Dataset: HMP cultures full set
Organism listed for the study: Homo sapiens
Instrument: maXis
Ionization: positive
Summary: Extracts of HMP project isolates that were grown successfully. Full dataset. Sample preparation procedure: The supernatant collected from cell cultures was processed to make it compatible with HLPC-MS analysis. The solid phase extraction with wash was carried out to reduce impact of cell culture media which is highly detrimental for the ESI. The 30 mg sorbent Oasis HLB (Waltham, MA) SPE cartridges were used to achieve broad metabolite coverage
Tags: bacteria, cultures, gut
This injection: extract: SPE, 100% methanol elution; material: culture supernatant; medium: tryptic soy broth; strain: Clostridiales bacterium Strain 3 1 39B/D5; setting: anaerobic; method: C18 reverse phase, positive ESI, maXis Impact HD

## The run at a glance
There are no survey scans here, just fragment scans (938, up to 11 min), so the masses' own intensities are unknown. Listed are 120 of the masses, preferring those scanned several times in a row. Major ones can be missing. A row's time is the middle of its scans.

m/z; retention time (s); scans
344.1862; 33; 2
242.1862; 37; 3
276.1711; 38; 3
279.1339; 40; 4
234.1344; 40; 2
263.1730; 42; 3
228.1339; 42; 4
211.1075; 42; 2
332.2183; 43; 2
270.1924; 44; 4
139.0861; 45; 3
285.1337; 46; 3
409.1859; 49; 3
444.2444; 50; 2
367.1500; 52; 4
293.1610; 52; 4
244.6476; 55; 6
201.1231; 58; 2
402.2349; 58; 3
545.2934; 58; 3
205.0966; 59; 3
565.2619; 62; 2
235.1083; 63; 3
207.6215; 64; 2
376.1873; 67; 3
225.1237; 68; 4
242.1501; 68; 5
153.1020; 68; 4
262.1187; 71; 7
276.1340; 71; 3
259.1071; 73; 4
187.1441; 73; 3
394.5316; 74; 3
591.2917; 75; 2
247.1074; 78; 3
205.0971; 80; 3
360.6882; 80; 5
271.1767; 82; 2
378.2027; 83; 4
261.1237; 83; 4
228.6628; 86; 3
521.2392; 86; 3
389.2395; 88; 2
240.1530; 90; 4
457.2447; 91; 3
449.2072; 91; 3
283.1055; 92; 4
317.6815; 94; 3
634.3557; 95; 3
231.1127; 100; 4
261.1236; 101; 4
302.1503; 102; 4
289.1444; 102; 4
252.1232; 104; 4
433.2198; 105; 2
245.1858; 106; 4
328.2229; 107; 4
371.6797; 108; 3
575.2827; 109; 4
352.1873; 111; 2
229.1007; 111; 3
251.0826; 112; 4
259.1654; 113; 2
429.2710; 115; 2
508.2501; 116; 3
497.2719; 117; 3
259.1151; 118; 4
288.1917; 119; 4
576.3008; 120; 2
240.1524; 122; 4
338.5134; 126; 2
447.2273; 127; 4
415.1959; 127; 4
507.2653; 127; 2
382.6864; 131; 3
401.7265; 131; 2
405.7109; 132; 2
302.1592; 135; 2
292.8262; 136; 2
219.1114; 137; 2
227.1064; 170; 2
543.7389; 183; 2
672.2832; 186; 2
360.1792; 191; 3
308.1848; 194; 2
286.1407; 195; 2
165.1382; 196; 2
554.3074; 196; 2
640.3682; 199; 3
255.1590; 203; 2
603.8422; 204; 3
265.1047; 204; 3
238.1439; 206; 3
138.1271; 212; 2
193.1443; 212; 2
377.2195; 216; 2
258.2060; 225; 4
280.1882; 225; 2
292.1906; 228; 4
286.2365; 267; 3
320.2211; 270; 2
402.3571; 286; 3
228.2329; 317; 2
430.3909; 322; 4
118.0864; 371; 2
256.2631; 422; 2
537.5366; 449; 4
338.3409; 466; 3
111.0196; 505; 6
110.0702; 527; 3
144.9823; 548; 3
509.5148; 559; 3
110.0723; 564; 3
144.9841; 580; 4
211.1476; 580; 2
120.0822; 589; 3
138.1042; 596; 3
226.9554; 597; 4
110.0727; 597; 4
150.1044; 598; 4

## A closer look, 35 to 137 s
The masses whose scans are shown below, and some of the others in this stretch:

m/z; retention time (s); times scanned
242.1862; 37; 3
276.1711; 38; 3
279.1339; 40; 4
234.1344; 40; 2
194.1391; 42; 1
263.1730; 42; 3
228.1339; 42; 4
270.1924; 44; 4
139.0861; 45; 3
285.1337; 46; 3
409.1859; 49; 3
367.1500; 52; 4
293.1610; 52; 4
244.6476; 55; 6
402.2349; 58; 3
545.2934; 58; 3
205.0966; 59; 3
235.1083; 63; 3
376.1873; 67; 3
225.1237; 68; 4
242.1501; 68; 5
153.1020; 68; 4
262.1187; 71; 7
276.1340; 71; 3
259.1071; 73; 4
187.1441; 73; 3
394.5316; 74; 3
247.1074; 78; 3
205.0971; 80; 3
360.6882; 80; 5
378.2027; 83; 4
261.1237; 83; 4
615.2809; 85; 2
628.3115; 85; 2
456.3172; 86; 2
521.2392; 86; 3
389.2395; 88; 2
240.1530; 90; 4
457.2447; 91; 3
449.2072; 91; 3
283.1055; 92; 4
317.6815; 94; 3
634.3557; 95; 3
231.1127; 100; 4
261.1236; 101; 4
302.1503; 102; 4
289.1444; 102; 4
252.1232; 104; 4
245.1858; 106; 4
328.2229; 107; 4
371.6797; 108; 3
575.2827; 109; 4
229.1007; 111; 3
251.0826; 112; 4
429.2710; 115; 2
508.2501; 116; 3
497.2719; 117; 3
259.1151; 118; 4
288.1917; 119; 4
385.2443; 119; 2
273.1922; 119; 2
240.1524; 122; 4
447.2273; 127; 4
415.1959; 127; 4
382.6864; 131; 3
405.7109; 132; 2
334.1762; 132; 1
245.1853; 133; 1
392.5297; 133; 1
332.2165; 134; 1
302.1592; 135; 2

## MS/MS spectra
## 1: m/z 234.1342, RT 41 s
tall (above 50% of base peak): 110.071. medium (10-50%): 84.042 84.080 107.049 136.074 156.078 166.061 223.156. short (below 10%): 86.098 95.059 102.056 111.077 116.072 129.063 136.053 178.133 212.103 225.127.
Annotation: Ion formula probably C10H20NO5+. This spectrum alone may not be enough to confirm it.

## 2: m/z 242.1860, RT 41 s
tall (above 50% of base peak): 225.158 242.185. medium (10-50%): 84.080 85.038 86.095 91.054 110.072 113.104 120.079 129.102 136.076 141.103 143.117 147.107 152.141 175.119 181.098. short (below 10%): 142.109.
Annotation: Precursor loses NH3 to 225.158. Assigned product ions: 225.158 C12H21N2O2+, 141.103 C7H13N2O+, 84.080 C5H10N+. Ion formula probably C12H24N3O2+. Confidence 0.84.
Structure candidates for C12H25N3O3 [M+H-H2O]+, most likely first:
- 18% H-Lys-Leu-OH, CC(C)CC(NC(=O)C(N)CCCCN)C(=O)O
- 82% other

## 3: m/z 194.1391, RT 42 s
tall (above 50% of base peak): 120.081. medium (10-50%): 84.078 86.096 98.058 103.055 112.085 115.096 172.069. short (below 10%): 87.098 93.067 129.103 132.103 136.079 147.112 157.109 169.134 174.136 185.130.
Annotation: Low-mass fragments fit 86.096 C5H12N+. Often a marker: 86.096 (leucine or isoleucine immonium); isomers are possible. Tentative formulas, best first: C8H20NO4+, score 0.16. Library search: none.

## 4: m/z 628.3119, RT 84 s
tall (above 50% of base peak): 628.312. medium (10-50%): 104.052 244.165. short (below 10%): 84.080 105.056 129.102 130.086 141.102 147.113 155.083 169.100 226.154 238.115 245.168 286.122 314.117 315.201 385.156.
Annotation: C27H46N7O8S+; most likely C27H45N7O8S as [M+H]+. No structure assigned. Confidence 0.97. Likely class: Polypeptides.
Structure candidates for C27H45N7O8S [M+H]+, most likely first:
- 20% CSCCC(NC(=O)C(C)NC(=O)C1CCC(=O)N1)C(=O)NC(C)C(=O)N1CCCC1C(=O)NC(CCCCN)C(=O)O (in silico)
- 80% other

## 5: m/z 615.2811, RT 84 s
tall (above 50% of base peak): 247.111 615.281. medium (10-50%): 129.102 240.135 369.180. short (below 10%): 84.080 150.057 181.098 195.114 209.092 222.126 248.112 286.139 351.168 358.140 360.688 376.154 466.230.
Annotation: C26H43N6O9S+; most likely C26H42N6O9S as [M+H]+. No structure assigned. Confidence 0.94. Likely class: Polypeptides.
Structure candidates for C26H42N6O9S [M+H]+, most likely first:
- 23% CSCCC(NC(=O)C1CCCN1C(=O)C(CCC(=O)O)NC(=O)C(CCCCN)NC(=O)C1CCC(=O)N1)C(=O)O (in silico)
- 77% other

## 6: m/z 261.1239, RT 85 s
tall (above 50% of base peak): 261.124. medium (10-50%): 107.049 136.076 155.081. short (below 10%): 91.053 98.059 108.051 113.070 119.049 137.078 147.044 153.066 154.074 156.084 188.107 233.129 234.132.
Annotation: The precursor loses CO (carbon monoxide) to 233.129. Diagnostic: 136.076 tyrosine immonium, 107.049 hydroxybenzyl. Tentative: cyclo(tyrosyl-prolyl) (C14H16N2O3, [M+H]+), O=C1C(Cc2ccc(O)cc2)N=C(O)C2CCCN12, or a close isomer. Belongs to Organic acids and derivatives / Carboxylic acids and derivatives.

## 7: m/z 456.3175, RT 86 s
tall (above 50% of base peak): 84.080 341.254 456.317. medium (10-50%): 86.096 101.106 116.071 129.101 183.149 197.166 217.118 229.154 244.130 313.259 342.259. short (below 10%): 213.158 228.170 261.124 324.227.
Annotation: C22H42N5O5+; most likely C22H41N5O5 as [M+H]+. No structure assigned. Confidence 0.98.
Structure candidates for C22H41N5O5 [M+H]+, most likely first:
- 9% CC(C)CC(NC(=O)C(NC(=O)C(N)CCCCN)C(C)C)C(=O)N1CCCC1C(=O)O (in silico)
- 3% CCC(C)C(NC(=O)C(NC(=O)C(N)CCCCN)C(C)C)C(=O)N1CCCC1C(=O)O (in silico)
- 88% other

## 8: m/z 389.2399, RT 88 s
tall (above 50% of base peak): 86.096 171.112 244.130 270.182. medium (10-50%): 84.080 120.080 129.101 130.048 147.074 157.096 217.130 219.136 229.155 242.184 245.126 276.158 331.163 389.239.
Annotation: Assigned ions: 171.112 C8H15N2O2+, 120.080 C8H10N+, 86.096 C5H12N+. C17H33N4O6+; most likely C17H32N4O6 as [M+H]+. No structure assigned. Confidence 0.98. Likely class: Polypeptides.

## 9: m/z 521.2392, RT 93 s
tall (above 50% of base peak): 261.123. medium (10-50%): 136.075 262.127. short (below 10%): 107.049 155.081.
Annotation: Appears at about the same time as scan 6, and together they fit one molecule, C14H16N2O3, as [M+H]+ there and [2M+H]+ here. That would make the ion C28H33N4O6+.

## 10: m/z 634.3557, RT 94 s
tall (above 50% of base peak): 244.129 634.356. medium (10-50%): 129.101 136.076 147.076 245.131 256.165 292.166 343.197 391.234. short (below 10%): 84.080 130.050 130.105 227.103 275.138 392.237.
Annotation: Assigned ions: 256.165 C12H22N3O3+, 147.076 C5H11N2O3+, 136.076 C8H10NO+, 129.101 C6H13N2O+. C30H48N7O8+; most likely C30H47N7O8 as [M+H]+. No structure assigned. Confidence 0.99. Likely class: Carboxylic acids and derivatives.
Structure candidates for C30H47N7O8 [M+H]+, most likely first:
- 21% CC(C)C(NC(=O)C(CCCCN)NC(=O)C(N)Cc1ccc(O)cc1)C(=O)N1CCCC1C(=O)NC(CCC(N)=O)C(=O)O (in silico)
- 4% CC(C)C(NC(=O)C(Cc1ccc(O)cc1)NC(=O)C(N)CCCCN)C(=O)N1CCCC1C(=O)NC(CCC(N)=O)C(=O)O (in silico)
- 75% other

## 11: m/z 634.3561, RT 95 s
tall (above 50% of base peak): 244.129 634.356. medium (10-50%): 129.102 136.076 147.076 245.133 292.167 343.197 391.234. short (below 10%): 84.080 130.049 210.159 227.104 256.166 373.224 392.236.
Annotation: C30H48N7O8+; most likely C30H47N7O8 as [M+H]+. No structure assigned. Confidence 0.99. Likely class: Carboxylic acids and derivatives.
Structure candidates for C30H47N7O8 [M+H]+, most likely first:
- 21% CC(C)C(NC(=O)C(CCCCN)NC(=O)C(N)Cc1ccc(O)cc1)C(=O)N1CCCC1C(=O)NC(CCC(N)=O)C(=O)O (in silico)
- 4% CC(C)C(NC(=O)C(Cc1ccc(O)cc1)NC(=O)C(N)CCCCN)C(=O)N1CCCC1C(=O)NC(CCC(N)=O)C(=O)O (in silico)
- 75% other

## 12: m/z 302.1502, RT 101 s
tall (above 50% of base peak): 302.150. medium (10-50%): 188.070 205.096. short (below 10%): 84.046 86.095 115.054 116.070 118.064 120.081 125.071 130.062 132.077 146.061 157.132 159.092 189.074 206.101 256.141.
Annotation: Fragment formulas: 205.096 C11H13N2O2+, 188.070 C11H10NO2+, 146.061 C9H8NO+. C16H20N3O3+; most likely C16H19N3O3 as [M+H]+. No structure assigned. Confidence 0.92. Likely class: Carboxylic acids and derivatives.
Structure candidates for C16H19N3O3 [M+H]+, most likely first:
- 41% prolyltryptophan, O=C(O)C(Cc1c[nH]c2ccccc12)NC(=O)C1CCCN1
- 59% other

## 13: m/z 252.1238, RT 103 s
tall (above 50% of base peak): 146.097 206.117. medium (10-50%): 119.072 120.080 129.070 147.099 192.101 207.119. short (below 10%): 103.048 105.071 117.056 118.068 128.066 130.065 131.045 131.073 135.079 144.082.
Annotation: Peaks explained: 206.117 C12H16NO2+, 192.101 C11H14NO2+, 146.097 C10H12N+, 120.080 C8H10N+. C13H18NO4+; most likely C13H17NO4 as [M+H]+. No structure assigned. Confidence 0.95. Likely class: Carboxylic acids and derivatives.
Structure candidates for C13H17NO4 [M+H]+, most likely first:
- 10% COC(=O)C(C)NC(Cc1ccccc1)C(=O)O (in silico)
- 8% 1-methyl hydrogen 3-phenyl-2(s),2'(s)-iminodipropionate, COC(=O)C(Cc1ccccc1)NC(C)C(=O)O
- 4% CC(CC(=O)O)NC(Cc1ccccc1)C(=O)O (in silico)
- 78% other

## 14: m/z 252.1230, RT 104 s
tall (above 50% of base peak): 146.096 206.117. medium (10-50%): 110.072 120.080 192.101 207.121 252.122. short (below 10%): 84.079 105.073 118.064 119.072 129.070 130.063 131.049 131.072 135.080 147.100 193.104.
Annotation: Fragments: 206.117 C12H16NO2+, 146.096 C10H12N+. C13H18NO4+; most likely C13H17NO4 as [M+H]+. No structure assigned. Confidence 0.98. Likely class: Carboxylic acids and derivatives.

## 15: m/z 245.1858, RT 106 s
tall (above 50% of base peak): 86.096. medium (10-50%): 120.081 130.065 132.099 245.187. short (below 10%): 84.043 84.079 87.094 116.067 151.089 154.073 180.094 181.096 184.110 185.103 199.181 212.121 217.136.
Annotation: C12H25N2O3+; most likely C12H24N2O3 as [M+H]+. No structure assigned. Confidence 0.93. Likely class: Carboxylic acids and derivatives.

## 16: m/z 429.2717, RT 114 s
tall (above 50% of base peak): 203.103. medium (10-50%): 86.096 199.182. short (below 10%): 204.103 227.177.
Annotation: C20H37N4O6+; most likely C20H36N4O6 as [M+H]+. No structure assigned. Confidence 0.98. Likely class: Polypeptides.

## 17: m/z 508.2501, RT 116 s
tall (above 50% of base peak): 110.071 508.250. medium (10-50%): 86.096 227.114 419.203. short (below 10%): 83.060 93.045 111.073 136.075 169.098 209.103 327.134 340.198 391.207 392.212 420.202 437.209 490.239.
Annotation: C22H34N7O7+; most likely C22H33N7O7 as [M+H]+. No structure assigned. Confidence 0.91. Likely class: Polypeptides.
Structure candidates for C22H33N7O7 [M+H]+, most likely first:
- 21% CCC(C)C(NC(=O)CNC(=O)C1CCC(=O)N1)C(=O)NC(Cc1cnc[nH]1)C(=O)NC(C)C(=O)O (in silico)
- 79% other

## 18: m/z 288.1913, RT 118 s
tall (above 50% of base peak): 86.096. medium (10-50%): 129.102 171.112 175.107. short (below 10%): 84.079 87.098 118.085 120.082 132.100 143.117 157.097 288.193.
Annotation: C13H26N3O4+; most likely C13H25N3O4 as [M+H]+. No structure assigned. Confidence 0.99.
Structure candidates for C13H25N3O4 [M+H]+, most likely first:
- 10% Gly-Val-Leu, CC(C)CC(NC(=O)C(NC(=O)CN)C(C)C)C(=O)O
- 8% Gly-Leu-Val, CC(C)CC(NC(=O)CN)C(=O)NC(C(=O)O)C(C)C
- 7% Leu-Gly-Val, CC(C)CC(N)C(=O)NCC(=O)NC(C(=O)O)C(C)C
- 6% Gly-Ile-Val, CCC(C)C(NC(=O)CN)C(=O)NC(C(=O)O)C(C)C
- 5% Gly-Val-Ile, CCC(C)C(NC(=O)C(NC(=O)CN)C(C)C)C(=O)O
- 64% other

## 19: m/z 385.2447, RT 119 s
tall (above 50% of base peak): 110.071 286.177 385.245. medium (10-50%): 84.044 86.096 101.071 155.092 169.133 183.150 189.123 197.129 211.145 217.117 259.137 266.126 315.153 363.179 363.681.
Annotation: Fragments: 183.150 C10H19N2O+, 155.092 C6H11N4O+, 110.071 C5H8N3+, 86.096 C5H12N+. C18H33N4O5+; most likely C18H32N4O5 as [M+H]+. No structure assigned. Confidence 0.95. Likely class: Polypeptides.
Structure candidates for C18H32N4O5 [M+H]+, most likely first:
- 15% CC(C)CC(NC(=O)C1CCCN1C(=O)C(N)C(C)C)C(=O)NCC(=O)O (in silico)
- 4% CCC(C)C(NC(=O)C1CCCN1C(=O)C(N)C(C)C)C(=O)NCC(=O)O (in silico)
- 81% other

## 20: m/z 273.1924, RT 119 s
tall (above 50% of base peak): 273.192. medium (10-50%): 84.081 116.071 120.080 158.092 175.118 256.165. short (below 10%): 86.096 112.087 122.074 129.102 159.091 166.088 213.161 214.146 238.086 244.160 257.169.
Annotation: Assigned product ions: 158.092 C6H12N3O2+, 116.071 C5H10NO2+. C12H25N4O3+; most likely C12H24N4O3 as [M+H]+. No structure assigned. Confidence 0.98. Likely class: Carboxylic acids and derivatives.
Structure candidates for C12H24N4O3 [M+H]+, most likely first:
- 13% Arg-C6:0, CCCCCC(=O)NC(CCCNC(=N)N)C(=O)O (in silico)
- 87% other

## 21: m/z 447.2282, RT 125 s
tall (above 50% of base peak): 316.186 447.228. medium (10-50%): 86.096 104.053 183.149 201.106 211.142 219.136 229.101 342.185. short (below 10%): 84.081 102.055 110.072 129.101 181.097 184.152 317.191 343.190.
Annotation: C19H35N4O6S+; most likely C19H34N4O6S as [M+H]+. No structure assigned. Confidence 0.99.
Structure candidates for C19H34N4O6S [M+H]+, most likely first:
- 8% CSCCC(N)C(=O)N1CCCC1C(=O)NC(CC(C)C)C(=O)NC(CO)C(=O)O (in silico)
- 7% CCC(C)C(NC(=O)C1CCCN1C(=O)C(N)CCSC)C(=O)NC(CO)C(=O)O (in silico)
- 85% other

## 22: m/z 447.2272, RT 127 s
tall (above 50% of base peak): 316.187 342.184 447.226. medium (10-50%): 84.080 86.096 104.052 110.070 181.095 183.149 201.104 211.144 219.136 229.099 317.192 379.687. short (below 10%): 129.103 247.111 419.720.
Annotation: Assigned product ions: 342.184 C16H28N3O3S+, 104.052 C4H10NS+, 86.096 C5H12N+. C19H35N4O6S+; most likely C19H34N4O6S as [M+H]+. No structure assigned. Confidence 0.98.
Structure candidates for C19H34N4O6S [M+H]+, most likely first:
- 8% CSCCC(N)C(=O)N1CCCC1C(=O)NC(CC(C)C)C(=O)NC(CO)C(=O)O (in silico)
- 7% CCC(C)C(NC(=O)C1CCCN1C(=O)C(N)CCSC)C(=O)NC(CO)C(=O)O (in silico)
- 85% other

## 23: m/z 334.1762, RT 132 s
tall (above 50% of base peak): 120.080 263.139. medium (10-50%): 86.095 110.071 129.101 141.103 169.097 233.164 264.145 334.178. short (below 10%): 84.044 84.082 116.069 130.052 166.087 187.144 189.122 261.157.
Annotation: Likely Ala-Pro-Phe, CC(N)C(=O)N1CCCC1C(=O)NC(Cc1ccccc1)C(=O)O or a close isomer (C17H23N3O4, [M+H]+). Confidence 0.71. Likely class: Polypeptides.

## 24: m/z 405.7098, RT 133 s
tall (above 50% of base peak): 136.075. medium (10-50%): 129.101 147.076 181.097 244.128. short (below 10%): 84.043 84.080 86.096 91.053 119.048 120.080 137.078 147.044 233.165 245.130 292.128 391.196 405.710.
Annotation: Low-mass fragments fit 120.080 C8H10N+, 86.096 C5H12N+, 84.080 C5H10N+. Formula: undetermined. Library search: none.

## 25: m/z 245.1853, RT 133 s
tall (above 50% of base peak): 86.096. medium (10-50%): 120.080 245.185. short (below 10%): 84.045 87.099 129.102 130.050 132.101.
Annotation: Likely H-Ile-Leu-OH, CCC(C)C(N)C(=O)NC(CC(C)C)C(=O)O or a close isomer (C12H24N2O3, [M+H]+). Confidence 0.78. Likely class: Carboxylic acids and derivatives.

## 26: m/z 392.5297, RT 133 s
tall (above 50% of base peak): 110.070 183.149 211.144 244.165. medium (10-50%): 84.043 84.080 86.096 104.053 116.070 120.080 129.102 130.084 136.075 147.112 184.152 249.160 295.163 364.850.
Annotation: Low-mass fragments fit 129.102 C6H13N2O+, 120.080 C8H10N+, 116.070 C5H10NO2+, 86.096 C5H12N+, 84.080 C5H10N+. Often a marker: 120.080 (phenylalanine immonium), 86.096 (leucine or isoleucine immonium), 84.080 (lysine or pipecolate immonium); isomers are possible. Formula: undetermined. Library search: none.

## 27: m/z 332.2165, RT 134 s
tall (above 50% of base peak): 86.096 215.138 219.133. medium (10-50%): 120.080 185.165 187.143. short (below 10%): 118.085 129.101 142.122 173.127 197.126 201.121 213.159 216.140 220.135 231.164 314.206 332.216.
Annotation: Assigned ions: 219.133 C9H19N2O4+, 215.138 C10H19N2O3+, 187.143 C9H19N2O2+, 86.096 C5H12N+. C15H30N3O5+; most likely C15H29N3O5 as [M+H]+. No structure assigned. Confidence 1.00.

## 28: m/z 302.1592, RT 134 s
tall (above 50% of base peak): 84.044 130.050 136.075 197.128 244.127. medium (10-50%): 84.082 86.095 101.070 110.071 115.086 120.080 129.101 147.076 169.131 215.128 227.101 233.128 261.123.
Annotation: Low-mass fragments fit 130.050 C5H8NO3+, 101.070 C4H9N2O+, 86.095 C5H12N+, 84.082 C5H10N+, 84.044 C4H6NO+. Often a marker: 86.095 (leucine or isoleucine immonium), 84.044 (glutamate or glutamine fragment); isomers are possible. Formula: undetermined. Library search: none.

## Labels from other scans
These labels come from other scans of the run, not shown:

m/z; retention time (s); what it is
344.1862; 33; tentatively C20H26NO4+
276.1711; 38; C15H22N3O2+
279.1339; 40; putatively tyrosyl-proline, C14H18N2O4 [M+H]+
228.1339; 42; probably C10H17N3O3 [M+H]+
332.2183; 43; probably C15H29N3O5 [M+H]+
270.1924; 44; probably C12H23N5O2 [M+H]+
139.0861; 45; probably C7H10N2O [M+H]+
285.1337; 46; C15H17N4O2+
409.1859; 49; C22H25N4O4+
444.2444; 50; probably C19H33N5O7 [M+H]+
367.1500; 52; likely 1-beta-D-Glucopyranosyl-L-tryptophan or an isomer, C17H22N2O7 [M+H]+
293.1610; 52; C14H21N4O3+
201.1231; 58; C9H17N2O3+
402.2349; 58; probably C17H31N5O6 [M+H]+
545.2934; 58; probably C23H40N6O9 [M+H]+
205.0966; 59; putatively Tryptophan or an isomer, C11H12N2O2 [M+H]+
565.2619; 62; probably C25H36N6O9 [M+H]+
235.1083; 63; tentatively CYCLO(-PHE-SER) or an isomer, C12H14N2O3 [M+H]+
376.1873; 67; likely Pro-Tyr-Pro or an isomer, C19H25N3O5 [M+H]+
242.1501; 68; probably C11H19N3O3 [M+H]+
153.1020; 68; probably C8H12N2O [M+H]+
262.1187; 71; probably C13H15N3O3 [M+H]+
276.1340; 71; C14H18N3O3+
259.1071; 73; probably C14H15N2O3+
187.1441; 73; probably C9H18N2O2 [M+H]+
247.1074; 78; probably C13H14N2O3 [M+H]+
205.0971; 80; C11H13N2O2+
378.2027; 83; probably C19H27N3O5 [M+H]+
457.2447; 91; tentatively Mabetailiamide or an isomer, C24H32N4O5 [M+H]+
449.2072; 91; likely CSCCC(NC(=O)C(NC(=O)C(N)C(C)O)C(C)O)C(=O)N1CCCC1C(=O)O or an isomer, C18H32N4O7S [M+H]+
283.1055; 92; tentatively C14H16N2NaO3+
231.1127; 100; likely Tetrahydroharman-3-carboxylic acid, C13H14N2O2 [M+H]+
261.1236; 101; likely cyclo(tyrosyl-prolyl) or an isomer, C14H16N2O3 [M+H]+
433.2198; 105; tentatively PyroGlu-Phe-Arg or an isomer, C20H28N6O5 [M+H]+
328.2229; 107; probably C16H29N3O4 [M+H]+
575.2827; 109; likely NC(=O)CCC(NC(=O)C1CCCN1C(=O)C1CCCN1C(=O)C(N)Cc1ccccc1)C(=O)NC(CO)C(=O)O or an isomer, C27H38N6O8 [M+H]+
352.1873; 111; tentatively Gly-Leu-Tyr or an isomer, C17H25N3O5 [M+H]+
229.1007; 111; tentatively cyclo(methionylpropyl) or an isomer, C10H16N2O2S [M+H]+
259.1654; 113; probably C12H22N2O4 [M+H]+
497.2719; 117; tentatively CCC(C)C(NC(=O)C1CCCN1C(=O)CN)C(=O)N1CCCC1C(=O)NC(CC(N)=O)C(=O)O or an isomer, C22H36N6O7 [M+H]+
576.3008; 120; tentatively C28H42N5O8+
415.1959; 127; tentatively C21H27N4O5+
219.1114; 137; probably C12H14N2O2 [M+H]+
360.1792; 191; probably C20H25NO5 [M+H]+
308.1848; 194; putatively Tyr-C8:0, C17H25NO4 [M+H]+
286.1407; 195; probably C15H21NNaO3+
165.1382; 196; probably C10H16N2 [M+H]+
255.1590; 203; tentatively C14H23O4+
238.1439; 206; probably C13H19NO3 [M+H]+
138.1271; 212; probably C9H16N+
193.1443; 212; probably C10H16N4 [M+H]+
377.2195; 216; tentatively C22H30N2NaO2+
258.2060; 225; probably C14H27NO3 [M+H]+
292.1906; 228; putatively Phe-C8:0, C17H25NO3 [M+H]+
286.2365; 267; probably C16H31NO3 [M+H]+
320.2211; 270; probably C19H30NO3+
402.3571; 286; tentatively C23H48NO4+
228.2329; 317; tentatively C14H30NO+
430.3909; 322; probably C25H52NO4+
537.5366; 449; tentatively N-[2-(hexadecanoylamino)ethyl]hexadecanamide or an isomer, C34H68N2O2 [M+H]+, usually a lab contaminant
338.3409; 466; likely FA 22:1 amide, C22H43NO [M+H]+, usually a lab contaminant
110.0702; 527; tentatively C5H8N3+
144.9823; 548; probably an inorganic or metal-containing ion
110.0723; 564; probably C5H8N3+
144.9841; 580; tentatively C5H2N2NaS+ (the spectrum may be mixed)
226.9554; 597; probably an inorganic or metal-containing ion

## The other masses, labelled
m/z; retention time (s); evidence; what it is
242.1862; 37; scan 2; tentatively C12H24N3O2+
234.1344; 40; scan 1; tentatively C10H20NO5+
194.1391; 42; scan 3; unlabelled
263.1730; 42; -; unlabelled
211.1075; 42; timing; probably [M+H-NH3]+ of the molecule that gives 228.1339 (C10H17N3O3)
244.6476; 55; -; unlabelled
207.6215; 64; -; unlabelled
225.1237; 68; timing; probably [M+H-NH3]+ of the molecule that gives 242.1501 (C11H19N3O3)
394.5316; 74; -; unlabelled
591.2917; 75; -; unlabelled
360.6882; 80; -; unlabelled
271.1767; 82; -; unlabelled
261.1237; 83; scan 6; tentatively cyclo(tyrosyl-prolyl) or an isomer, C14H16N2O3 [M+H]+
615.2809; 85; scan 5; probably C26H42N6O9S [M+H]+
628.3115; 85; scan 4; probably C27H45N7O8S [M+H]+
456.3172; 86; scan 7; probably C22H41N5O5 [M+H]+
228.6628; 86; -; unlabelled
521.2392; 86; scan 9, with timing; probably [2M+H]+ of the molecule that gives 261.1237 (tentatively cyclo(tyrosyl-prolyl) or an isomer)
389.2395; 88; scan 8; probably C17H32N4O6 [M+H]+
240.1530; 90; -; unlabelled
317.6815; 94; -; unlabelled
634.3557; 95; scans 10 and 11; probably C30H47N7O8 [M+H]+
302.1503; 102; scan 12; probably C16H19N3O3 [M+H]+
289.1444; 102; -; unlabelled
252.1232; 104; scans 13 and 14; probably C13H17NO4 [M+H]+
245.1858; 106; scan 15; probably C12H24N2O3 [M+H]+
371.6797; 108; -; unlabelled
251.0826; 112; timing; probably [M+Na]+ of the molecule that gives 229.1007 (tentatively cyclo(methionylpropyl) or an isomer)
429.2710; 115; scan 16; probably C20H36N4O6 [M+H]+
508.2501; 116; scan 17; probably C22H33N7O7 [M+H]+
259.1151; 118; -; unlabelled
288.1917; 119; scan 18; probably C13H25N3O4 [M+H]+
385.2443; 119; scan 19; probably C18H32N4O5 [M+H]+
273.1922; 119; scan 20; probably C12H24N4O3 [M+H]+
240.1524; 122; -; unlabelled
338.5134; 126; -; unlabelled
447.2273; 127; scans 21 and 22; probably C19H34N4O6S [M+H]+
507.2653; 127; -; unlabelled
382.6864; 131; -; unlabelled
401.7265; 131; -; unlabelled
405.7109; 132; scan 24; unlabelled
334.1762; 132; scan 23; likely Ala-Pro-Phe or an isomer, C17H23N3O4 [M+H]+
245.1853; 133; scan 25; likely H-Ile-Leu-OH or an isomer, C12H24N2O3 [M+H]+
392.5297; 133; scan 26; unlabelled
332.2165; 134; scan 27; probably C15H29N3O5 [M+H]+
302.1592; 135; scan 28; unlabelled
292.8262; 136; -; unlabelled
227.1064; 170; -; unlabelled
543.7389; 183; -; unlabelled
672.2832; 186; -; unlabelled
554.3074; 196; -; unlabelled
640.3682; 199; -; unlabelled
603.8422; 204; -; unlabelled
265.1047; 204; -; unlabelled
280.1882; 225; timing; probably [M+Na]+ of the molecule that gives 258.2060 (C14H27NO3)
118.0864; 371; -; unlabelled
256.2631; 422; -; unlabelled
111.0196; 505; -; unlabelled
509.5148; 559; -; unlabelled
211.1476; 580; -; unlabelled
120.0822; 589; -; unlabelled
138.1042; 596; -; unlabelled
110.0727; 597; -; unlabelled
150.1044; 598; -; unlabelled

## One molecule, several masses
- At 42 s, 2 masses probably come from one molecule, C10H17N3O3: 228.1339 [M+H]+ and 211.1075 [M+H-NH3]+.
- At 68 s, 2 masses probably come from one molecule, C11H19N3O3: 242.1501 [M+H]+ and 225.1237 [M+H-NH3]+.
- At 83 s, 2 masses probably come from one molecule, tentatively cyclo(tyrosyl-prolyl) or an isomer (C14H16N2O3): 261.1237 [M+H]+ and 521.2392 [2M+H]+.
- At 111 s, 2 masses probably come from one molecule, tentatively cyclo(methionylpropyl) or an isomer (C10H16N2O2S): 229.1007 [M+H]+ and 251.0826 [M+Na]+.
- At 225 s, 2 masses probably come from one molecule, C14H27NO3: 258.2060 [M+H]+ and 280.1882 [M+Na]+.